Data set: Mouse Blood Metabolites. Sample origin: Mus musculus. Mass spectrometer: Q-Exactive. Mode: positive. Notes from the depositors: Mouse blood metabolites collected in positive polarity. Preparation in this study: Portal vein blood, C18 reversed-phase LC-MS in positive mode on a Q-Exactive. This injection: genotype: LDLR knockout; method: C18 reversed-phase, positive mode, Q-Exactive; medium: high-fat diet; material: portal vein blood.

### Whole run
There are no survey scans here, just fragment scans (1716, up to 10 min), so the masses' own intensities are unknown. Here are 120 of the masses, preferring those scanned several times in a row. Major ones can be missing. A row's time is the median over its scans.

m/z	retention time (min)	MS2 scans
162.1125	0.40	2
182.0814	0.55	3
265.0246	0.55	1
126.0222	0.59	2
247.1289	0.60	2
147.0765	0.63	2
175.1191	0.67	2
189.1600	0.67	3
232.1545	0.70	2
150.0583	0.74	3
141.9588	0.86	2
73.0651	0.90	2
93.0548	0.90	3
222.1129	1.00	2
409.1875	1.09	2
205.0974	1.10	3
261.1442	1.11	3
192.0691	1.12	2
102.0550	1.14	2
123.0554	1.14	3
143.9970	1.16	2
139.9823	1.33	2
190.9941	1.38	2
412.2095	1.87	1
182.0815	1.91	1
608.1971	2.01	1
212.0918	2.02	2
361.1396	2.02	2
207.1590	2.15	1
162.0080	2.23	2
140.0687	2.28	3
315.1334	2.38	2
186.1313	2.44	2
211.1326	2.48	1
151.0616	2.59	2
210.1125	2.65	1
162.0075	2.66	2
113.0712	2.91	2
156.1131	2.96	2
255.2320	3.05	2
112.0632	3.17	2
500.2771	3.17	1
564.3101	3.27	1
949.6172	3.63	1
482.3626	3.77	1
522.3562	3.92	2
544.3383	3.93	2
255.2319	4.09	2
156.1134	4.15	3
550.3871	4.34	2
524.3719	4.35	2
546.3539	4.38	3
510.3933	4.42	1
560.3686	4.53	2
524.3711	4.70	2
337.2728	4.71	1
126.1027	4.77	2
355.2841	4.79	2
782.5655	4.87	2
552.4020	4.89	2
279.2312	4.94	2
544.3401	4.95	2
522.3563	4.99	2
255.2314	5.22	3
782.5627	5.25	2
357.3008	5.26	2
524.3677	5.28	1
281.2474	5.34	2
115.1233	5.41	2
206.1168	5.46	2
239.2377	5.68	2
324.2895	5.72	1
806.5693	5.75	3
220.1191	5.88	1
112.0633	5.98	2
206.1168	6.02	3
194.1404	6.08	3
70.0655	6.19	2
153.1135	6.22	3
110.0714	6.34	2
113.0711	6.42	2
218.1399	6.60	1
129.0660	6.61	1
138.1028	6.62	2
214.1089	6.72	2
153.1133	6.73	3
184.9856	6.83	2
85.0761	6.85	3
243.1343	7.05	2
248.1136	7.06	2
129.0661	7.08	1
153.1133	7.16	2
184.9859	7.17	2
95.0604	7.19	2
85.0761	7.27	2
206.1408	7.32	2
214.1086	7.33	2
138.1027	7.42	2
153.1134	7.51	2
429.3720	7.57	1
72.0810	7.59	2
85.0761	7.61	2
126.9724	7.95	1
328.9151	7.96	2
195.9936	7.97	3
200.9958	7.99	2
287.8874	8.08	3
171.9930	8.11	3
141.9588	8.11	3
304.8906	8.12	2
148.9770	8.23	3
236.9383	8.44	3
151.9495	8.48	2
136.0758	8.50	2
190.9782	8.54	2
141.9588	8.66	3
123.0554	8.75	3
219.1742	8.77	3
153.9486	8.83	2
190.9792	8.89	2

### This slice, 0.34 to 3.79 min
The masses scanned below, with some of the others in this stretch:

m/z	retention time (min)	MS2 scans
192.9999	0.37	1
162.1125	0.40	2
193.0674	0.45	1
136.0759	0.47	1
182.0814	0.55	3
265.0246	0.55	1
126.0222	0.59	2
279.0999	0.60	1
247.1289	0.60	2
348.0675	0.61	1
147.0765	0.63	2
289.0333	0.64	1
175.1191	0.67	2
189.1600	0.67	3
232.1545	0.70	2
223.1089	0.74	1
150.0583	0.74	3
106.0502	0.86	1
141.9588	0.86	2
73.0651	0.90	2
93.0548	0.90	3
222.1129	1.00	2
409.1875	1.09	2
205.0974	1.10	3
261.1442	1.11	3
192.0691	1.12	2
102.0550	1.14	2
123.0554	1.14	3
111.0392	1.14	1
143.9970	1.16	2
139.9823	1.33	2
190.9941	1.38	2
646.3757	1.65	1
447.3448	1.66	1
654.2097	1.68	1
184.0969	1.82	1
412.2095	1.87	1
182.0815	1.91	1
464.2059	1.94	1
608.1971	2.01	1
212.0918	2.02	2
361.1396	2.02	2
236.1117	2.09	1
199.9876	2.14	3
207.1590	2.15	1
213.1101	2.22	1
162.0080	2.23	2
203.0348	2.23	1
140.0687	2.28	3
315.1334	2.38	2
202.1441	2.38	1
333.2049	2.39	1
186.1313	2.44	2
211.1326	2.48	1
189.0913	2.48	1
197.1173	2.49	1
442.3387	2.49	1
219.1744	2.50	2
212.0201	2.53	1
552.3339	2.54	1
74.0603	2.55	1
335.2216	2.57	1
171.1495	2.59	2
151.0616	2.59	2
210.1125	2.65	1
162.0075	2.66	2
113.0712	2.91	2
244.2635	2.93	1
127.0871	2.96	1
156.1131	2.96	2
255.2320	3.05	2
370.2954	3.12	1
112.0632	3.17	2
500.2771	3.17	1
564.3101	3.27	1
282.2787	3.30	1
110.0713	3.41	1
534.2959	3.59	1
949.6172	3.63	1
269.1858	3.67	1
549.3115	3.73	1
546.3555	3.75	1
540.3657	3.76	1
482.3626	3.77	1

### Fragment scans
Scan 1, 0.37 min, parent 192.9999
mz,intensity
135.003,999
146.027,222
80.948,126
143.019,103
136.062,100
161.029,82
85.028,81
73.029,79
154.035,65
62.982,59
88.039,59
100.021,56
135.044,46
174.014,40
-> By mass alone: 88.039 C3H6NO2+, 85.028 C4H5O2+, 73.029 C3H5O2+.

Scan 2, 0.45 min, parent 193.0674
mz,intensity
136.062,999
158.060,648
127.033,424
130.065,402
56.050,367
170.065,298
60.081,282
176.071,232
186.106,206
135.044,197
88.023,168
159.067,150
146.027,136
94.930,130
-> By mass alone: 130.065 C9H8N+. Often a marker: 130.065 (indole methylene); isomers are possible.

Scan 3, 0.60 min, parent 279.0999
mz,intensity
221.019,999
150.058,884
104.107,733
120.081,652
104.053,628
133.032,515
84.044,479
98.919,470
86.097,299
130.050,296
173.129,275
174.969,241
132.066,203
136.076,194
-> Ion formula C10H19N2O5S+; adduct and structure open. Likely class: Carboxylic acids and derivatives.
Peak assignments:
84.044 C4H6NO+
86.097 C5H12N+
104.053 C4H10NS+
104.107 C5H14NO+
120.081 C8H10N+
130.050 C5H8NO3+
132.066 C5H10NO3+
133.032 C5H9O2S+
136.076 C8H10NO+
150.058 C5H12NO2S+
173.129 C8H17N2O2+

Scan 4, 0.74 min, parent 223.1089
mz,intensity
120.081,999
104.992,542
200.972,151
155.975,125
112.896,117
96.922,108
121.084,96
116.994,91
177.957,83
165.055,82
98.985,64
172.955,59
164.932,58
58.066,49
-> Tentative composition C11H15N2O3+. Some main peaks are unassigned, so the spectrum may be mixed.

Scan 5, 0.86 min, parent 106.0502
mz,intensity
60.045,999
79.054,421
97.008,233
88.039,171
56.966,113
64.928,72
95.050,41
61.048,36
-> Tentative composition C3H8NO3+. This spectrum alone may not be enough to confirm it.
Structure candidates for C3H7NO3 [M+H]+, most likely first:
SERINE, NC(CO)C(=O)O 46%
other 54%
Peak assignments:
60.045 C2H6NO+ (CH2O2 lost)
88.039 C3H6NO2+ (H2O lost)

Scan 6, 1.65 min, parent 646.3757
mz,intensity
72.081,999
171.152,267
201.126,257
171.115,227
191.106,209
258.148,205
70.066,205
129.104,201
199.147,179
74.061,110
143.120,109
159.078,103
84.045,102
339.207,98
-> Likely formula C28H51N7O10 ([M+H]+, ion C28H52N7O10+).
Structure candidates for C28H51N7O10 [M+H]+, most likely first:
CC(NC(=O)C(NC(=O)C(NC(=O)CNC(=O)C(NC(=O)C(NC(=O)C(N)C(C)C)C(C)C)C(C)O)C(C)C)C(C)O)C(=O)O 39%
CCC(C)C(NC(=O)CN)C(=O)NC(CO)C(=O)NC(C)C(=O)NC(C(=O)NC(CC(C)C)C(=O)NC(CO)C(=O)O)C(C)C 4%
other 57%
Peak assignments:
70.066 C4H8N+
72.081 C4H10N+
74.061 C3H8NO+
84.045 C4H6NO+
258.148 C16H20NO2+
339.207 C21H27N2O2+

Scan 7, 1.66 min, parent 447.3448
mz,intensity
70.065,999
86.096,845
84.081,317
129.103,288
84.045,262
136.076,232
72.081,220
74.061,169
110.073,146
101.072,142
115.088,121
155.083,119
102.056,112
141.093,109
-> By mass alone: 102.056 C4H8NO2+, 86.096 C5H12N+, 84.081 C5H10N+, 84.045 C4H6NO+, 74.061 C3H8NO+, 72.081 C4H10N+, 70.065 C4H8N+. Often a marker: 86.096 (leucine or isoleucine immonium), 84.081 (lysine or pipecolate immonium), 84.045 (glutamate or glutamine fragment); isomers are possible.

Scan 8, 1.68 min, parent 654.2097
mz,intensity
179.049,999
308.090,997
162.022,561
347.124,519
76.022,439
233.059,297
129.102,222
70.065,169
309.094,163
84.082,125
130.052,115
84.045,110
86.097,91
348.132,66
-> By mass alone: 86.097 C5H12N+, 84.082 C5H10N+, 84.045 C4H6NO+, 70.065 C4H8N+. Often a marker: 70.065 (proline immonium); isomers are possible.

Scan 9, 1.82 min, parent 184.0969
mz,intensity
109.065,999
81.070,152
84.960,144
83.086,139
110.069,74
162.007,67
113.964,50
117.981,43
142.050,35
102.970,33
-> Tentative composition C9H14NO3+. This spectrum alone may not be enough to confirm it.
Peak assignments:
81.070 C6H9+
83.086 C6H11+
109.065 C7H9O+ (C2H5NO2 lost)

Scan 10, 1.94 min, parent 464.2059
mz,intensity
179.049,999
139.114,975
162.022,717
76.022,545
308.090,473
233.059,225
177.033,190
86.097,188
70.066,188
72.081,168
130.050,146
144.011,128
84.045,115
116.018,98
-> [M+H]+ of C19H33N3O8S; probably 4-hydroxynonenal glutathione, CCCCCC(O)C(CC=O)SCC(NC(=O)CCC(N)C(=O)O)C(=O)NCC(=O)O or a near isomer. Likely class: Carboxylic acids and derivatives.
Peak assignments:
70.066 C4H8N+
72.081 C4H10N+
76.022 C2H6NS+
84.045 C4H6NO+
86.097 C5H12N+
130.050 C5H8NO3+
144.011 C5H6NO2S+
162.022 C5H8NO3S+
308.090 C10H18N3O6S+

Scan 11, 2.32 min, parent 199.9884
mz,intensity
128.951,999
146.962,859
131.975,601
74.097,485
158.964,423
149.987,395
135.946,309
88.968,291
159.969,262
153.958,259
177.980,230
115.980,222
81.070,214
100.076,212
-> Likely inorganic or metal-containing ion.

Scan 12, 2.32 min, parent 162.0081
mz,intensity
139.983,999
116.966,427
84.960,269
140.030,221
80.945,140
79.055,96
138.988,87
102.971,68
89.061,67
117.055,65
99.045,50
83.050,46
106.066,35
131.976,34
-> Likely inorganic or metal-containing ion.

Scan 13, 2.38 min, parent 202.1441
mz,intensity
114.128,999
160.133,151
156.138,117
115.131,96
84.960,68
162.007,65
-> [M+H]+ of C10H19NO3, probably N-Acetylaminooctanoic acid, CCCCCCC(NC(C)=O)C(=O)O. Likely class: Carboxylic acids and derivatives.
Structure candidates for C10H19NO3 [M+H]+, most likely first:
N-Acetylaminooctanoic acid, CCCCCCC(NC(C)=O)C(=O)O 73%
other 27%
Peak assignments:
114.128 C7H16N+ (C3H4O3 lost)
156.138 C9H18NO+ (CH2O2 lost)
160.133 C8H18NO2+ (C2H2O lost)

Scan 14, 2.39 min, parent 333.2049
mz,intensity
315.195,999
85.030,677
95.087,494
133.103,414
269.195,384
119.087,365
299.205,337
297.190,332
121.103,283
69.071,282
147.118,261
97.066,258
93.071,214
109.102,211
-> Losses from the precursor: H2O to 315.195. By mass alone: 109.102 C8H13+, 97.066 C6H9O+, 93.071 C7H9+, 69.071 C5H9+.

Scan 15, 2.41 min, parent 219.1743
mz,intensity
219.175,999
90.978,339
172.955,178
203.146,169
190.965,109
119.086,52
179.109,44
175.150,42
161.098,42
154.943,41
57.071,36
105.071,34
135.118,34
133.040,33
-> Likely formula C15H22O ([M+H]+, ion C15H23O+).

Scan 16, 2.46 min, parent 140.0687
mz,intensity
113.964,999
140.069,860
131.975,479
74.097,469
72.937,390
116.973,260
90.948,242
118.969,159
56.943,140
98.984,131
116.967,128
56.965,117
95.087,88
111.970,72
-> Tentative composition C5H11NNaO2+. This spectrum alone may not be enough to confirm it. Some main peaks are unassigned, so the spectrum may be mixed.

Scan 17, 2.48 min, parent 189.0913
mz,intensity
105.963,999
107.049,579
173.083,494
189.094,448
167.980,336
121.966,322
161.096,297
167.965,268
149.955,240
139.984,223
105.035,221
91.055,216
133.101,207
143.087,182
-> Ion formula C12H13O2+; adduct and structure open. This scan alone may not settle the call. Some main peaks are unassigned, so the spectrum may be mixed.

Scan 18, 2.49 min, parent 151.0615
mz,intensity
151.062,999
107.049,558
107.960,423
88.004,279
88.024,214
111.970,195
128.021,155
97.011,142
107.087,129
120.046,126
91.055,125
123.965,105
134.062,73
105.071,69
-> Tentative composition C6H7N4O+. This spectrum alone may not be enough to confirm it. Some main peaks are unassigned, so the spectrum may be mixed.

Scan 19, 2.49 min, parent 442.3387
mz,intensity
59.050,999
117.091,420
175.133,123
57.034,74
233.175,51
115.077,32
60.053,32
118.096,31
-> [M+NH4]+ of C21H44O8, probably PPG (7), CC(O)COC(C)COC(C)COC(C)COC(C)COC(C)COC(C)CO. Likely class: Organooxygen compounds.
Structure candidates for C21H44O8 [M+NH4]+, most likely first:
PPG (7), CC(O)COC(C)COC(C)COC(C)COC(C)COC(C)COC(C)CO 86%
CC(O)COCC(C)OCC(C)OCC(C)OCC(C)OCC(C)OCC(C)O 3%
other 11%
Peak assignments:
57.034 C3H5O+
59.050 C3H7O+
117.091 C6H13O2+
175.133 C9H19O3+
233.175 C12H25O4+

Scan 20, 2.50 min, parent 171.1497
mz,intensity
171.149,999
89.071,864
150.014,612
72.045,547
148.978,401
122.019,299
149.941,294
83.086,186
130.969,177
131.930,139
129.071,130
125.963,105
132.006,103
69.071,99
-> Ion formula C9H19N2O+; adduct and structure open. This scan alone may not settle the call.

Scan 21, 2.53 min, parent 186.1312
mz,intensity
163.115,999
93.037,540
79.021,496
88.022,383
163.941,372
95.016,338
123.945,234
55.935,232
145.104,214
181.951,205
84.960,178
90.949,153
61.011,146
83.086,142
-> Tentative composition C10H20NS+. Some main peaks are unassigned, so the spectrum may be mixed.

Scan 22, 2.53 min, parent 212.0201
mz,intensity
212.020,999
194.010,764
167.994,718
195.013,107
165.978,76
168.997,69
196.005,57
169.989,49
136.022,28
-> [M+H]+ of C9H9NOS2, probably 2-(1,3-benzothiazol-2-ylsulfanyl)ethanol, OCCSc1nc2ccccc2s1. Likely class: Benzothiazoles.
Structure candidates for C9H9NOS2 [M+H]+, most likely first:
2-(1,3-benzothiazol-2-ylsulfanyl)ethanol, OCCSc1nc2ccccc2s1 78%
other 22%
Peak assignments:
165.978 C7H4NS2+ (C2H6O lost)
167.994 C7H6NS2+ (C2H4O lost)
194.010 C9H8NS2+ (H2O lost)
212.020 C9H10NOS2+ (precursor)

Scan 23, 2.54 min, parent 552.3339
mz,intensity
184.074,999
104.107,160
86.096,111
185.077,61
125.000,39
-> Tentatively the lipid LPC 18:2;O2 (C26H50NO9P, [M+H]+).
Peak assignments:
86.096 C5H12N+
104.107 C5H14NO+
184.074 C5H15NO4P+

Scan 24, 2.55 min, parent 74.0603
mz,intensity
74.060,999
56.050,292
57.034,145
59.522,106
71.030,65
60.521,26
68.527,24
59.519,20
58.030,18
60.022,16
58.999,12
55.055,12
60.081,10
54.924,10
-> Likely formula C3H7NO ([M+H]+, ion C3H8NO+).
Structure candidates for C3H7NO [M+H]+, most likely first:
Aminoacetone, CC(=O)CN 38%
Propanamide, CCC(N)=O 4%
3-Aminopropanal, NCCC=O 3%
other 55%
Peak assignments:
56.050 C3H6N+ (H2O lost)
57.034 C3H5O+ (NH3 lost)
58.030 C2H4NO+ (CH4 lost)
74.060 C3H8NO+ (precursor)

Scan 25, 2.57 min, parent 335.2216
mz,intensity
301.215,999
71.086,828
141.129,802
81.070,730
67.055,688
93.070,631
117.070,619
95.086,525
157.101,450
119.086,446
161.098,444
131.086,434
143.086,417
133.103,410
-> Ion formula C20H31O4+; adduct and structure open.

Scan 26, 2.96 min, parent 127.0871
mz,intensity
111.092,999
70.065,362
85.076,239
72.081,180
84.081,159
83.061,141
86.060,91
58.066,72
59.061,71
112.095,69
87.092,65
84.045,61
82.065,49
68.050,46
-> Ion formula C6H11N2O+; adduct and structure open.
Peak assignments:
58.066 C3H8N+ (C3H3NO lost)
59.061 C2H7N2+ (C4H4O lost)
68.050 C4H6N+ (C2H5NO lost)
70.065 C4H8N+ (C2H3NO lost)
72.081 C4H10N+ (C2HNO lost)
82.065 C5H8N+ (CH3NO lost)
83.061 C4H7N2+ (C2H4O lost)
84.045 C4H6NO+ (C2H5N lost)
84.081 C5H10N+ (HNCO lost)
85.076 C4H9N2+ (C2H2O lost)
86.060 C4H8NO+ (C2H3N lost)

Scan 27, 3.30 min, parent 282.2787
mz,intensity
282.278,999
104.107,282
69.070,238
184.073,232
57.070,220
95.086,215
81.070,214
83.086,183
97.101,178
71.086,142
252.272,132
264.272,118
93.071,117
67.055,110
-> By mass alone: 104.107 C5H14NO+, 97.101 C7H13+, 95.086 C7H11+, 83.086 C6H11+, 81.070 C6H9+, 71.086 C5H11+, 69.070 C5H9+, 67.055 C5H7+, 57.070 C4H9+. Often a marker: 104.107 (choline); isomers are possible.

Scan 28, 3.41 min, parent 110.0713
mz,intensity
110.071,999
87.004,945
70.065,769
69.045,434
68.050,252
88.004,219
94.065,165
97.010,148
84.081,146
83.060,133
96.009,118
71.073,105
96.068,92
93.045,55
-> Tentative composition C5H8N3+. May be an in-source fragment.

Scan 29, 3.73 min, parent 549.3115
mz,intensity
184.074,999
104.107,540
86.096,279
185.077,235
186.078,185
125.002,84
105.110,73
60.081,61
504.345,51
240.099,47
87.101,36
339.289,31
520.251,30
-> By mass alone: 104.107 C5H14NO+, 86.096 C5H12N+, 60.081 C3H10N+. Often a marker: 104.107 (choline); isomers are possible.

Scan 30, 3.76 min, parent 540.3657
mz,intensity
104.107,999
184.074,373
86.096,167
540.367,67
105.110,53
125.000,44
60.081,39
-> Likely formula C26H54NO8P ([M+H]+, ion C26H55NO8P+). Likely class: Glycerophospholipids.
Peak assignments:
86.096 C5H12N+
104.107 C5H14NO+
125.000 C2H6O4P+
184.074 C5H15NO4P+
540.367 C26H55NO8P+ (precursor)

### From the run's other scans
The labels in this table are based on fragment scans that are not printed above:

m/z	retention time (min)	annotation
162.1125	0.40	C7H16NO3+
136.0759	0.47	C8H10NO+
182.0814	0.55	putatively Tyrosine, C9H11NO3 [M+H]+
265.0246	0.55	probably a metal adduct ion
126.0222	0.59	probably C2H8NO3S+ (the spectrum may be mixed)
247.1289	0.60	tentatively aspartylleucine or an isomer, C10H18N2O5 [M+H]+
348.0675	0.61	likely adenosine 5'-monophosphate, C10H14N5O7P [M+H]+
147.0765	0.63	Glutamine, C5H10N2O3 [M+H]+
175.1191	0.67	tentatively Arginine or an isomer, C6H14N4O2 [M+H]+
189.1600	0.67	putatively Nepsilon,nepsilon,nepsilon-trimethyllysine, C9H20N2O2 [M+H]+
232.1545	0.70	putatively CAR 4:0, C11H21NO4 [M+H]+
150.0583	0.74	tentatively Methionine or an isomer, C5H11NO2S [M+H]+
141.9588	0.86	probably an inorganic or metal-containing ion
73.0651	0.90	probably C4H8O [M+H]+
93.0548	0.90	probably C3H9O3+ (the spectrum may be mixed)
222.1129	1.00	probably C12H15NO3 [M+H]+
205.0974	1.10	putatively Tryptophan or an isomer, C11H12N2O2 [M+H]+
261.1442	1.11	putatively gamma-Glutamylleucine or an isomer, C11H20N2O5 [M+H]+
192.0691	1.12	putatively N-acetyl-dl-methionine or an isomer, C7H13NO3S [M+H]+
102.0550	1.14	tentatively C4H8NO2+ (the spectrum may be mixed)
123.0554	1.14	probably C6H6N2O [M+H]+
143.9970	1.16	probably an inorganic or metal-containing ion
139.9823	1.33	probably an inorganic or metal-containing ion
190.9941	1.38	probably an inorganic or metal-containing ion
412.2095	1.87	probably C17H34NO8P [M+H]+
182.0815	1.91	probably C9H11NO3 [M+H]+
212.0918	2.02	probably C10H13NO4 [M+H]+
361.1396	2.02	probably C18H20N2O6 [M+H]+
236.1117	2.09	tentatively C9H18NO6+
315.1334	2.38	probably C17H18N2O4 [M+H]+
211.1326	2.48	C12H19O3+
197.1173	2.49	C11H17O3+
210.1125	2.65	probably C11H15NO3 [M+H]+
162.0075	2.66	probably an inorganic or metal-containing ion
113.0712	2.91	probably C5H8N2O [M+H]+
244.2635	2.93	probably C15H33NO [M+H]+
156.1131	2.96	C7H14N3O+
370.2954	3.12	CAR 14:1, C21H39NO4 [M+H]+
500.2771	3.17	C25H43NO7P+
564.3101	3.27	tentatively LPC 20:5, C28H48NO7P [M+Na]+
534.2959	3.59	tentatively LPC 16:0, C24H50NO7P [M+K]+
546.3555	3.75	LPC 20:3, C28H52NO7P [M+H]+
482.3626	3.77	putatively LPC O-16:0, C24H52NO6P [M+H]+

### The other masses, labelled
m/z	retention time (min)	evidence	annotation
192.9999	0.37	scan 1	unlabelled
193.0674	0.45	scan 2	unlabelled
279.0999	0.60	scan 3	C10H19N2O5S+
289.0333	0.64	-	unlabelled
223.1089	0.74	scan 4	tentatively C11H15N2O3+ (the spectrum may be mixed)
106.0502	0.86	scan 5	tentatively C3H8NO3+
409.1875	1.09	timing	probably [2M+H]+ of the molecule that gives 205.0974 (putatively Tryptophan or an isomer)
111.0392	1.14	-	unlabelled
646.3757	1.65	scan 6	probably C28H51N7O10 [M+H]+
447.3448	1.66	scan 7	unlabelled
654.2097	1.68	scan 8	unlabelled
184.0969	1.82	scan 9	tentatively C9H14NO3+
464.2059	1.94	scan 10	likely 4-hydroxynonenal glutathione or an isomer, C19H33N3O8S [M+H]+
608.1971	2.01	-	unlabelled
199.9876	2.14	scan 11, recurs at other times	probably an inorganic or metal-containing ion (perhaps background, or a peak's tail)
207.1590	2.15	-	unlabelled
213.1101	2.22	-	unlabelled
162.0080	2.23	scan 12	probably an inorganic or metal-containing ion
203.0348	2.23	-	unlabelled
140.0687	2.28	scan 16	tentatively C5H11NNaO2+ (the spectrum may be mixed)
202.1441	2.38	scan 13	likely N-Acetylaminooctanoic acid, C10H19NO3 [M+H]+
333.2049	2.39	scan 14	unlabelled
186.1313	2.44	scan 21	tentatively C10H20NS+ (the spectrum may be mixed)
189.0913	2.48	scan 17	probably C12H13O2+ (the spectrum may be mixed)
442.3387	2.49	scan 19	likely PPG (7), C21H44O8 [M+NH4]+, usually a lab contaminant
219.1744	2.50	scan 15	probably C15H22O [M+H]+
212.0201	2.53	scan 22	likely 2-(1,3-benzothiazol-2-ylsulfanyl)ethanol, C9H9NOS2 [M+H]+, usually a lab contaminant
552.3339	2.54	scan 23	tentatively LPC 18:2;O2, C26H50NO9P [M+H]+
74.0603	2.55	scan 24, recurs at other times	probably C3H7NO [M+H]+ (perhaps background, or a peak's tail)
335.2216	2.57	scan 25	probably C20H31O4+
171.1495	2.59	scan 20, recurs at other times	probably C9H19N2O+ (perhaps background, or a peak's tail)
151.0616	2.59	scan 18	tentatively C6H7N4O+ (the spectrum may be mixed)
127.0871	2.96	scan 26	C6H11N2O+
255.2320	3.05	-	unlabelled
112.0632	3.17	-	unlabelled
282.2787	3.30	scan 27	unlabelled
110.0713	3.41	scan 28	tentatively C5H8N3+
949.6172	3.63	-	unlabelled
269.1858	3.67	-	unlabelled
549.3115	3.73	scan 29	unlabelled
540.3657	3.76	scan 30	probably C26H54NO8P [M+H]+

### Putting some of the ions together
- At 1.10 min, 2 masses probably come from one molecule, putatively Tryptophan or an isomer (C11H12N2O2): 205.0974 [M+H]+ and 409.1875 [2M+H]+.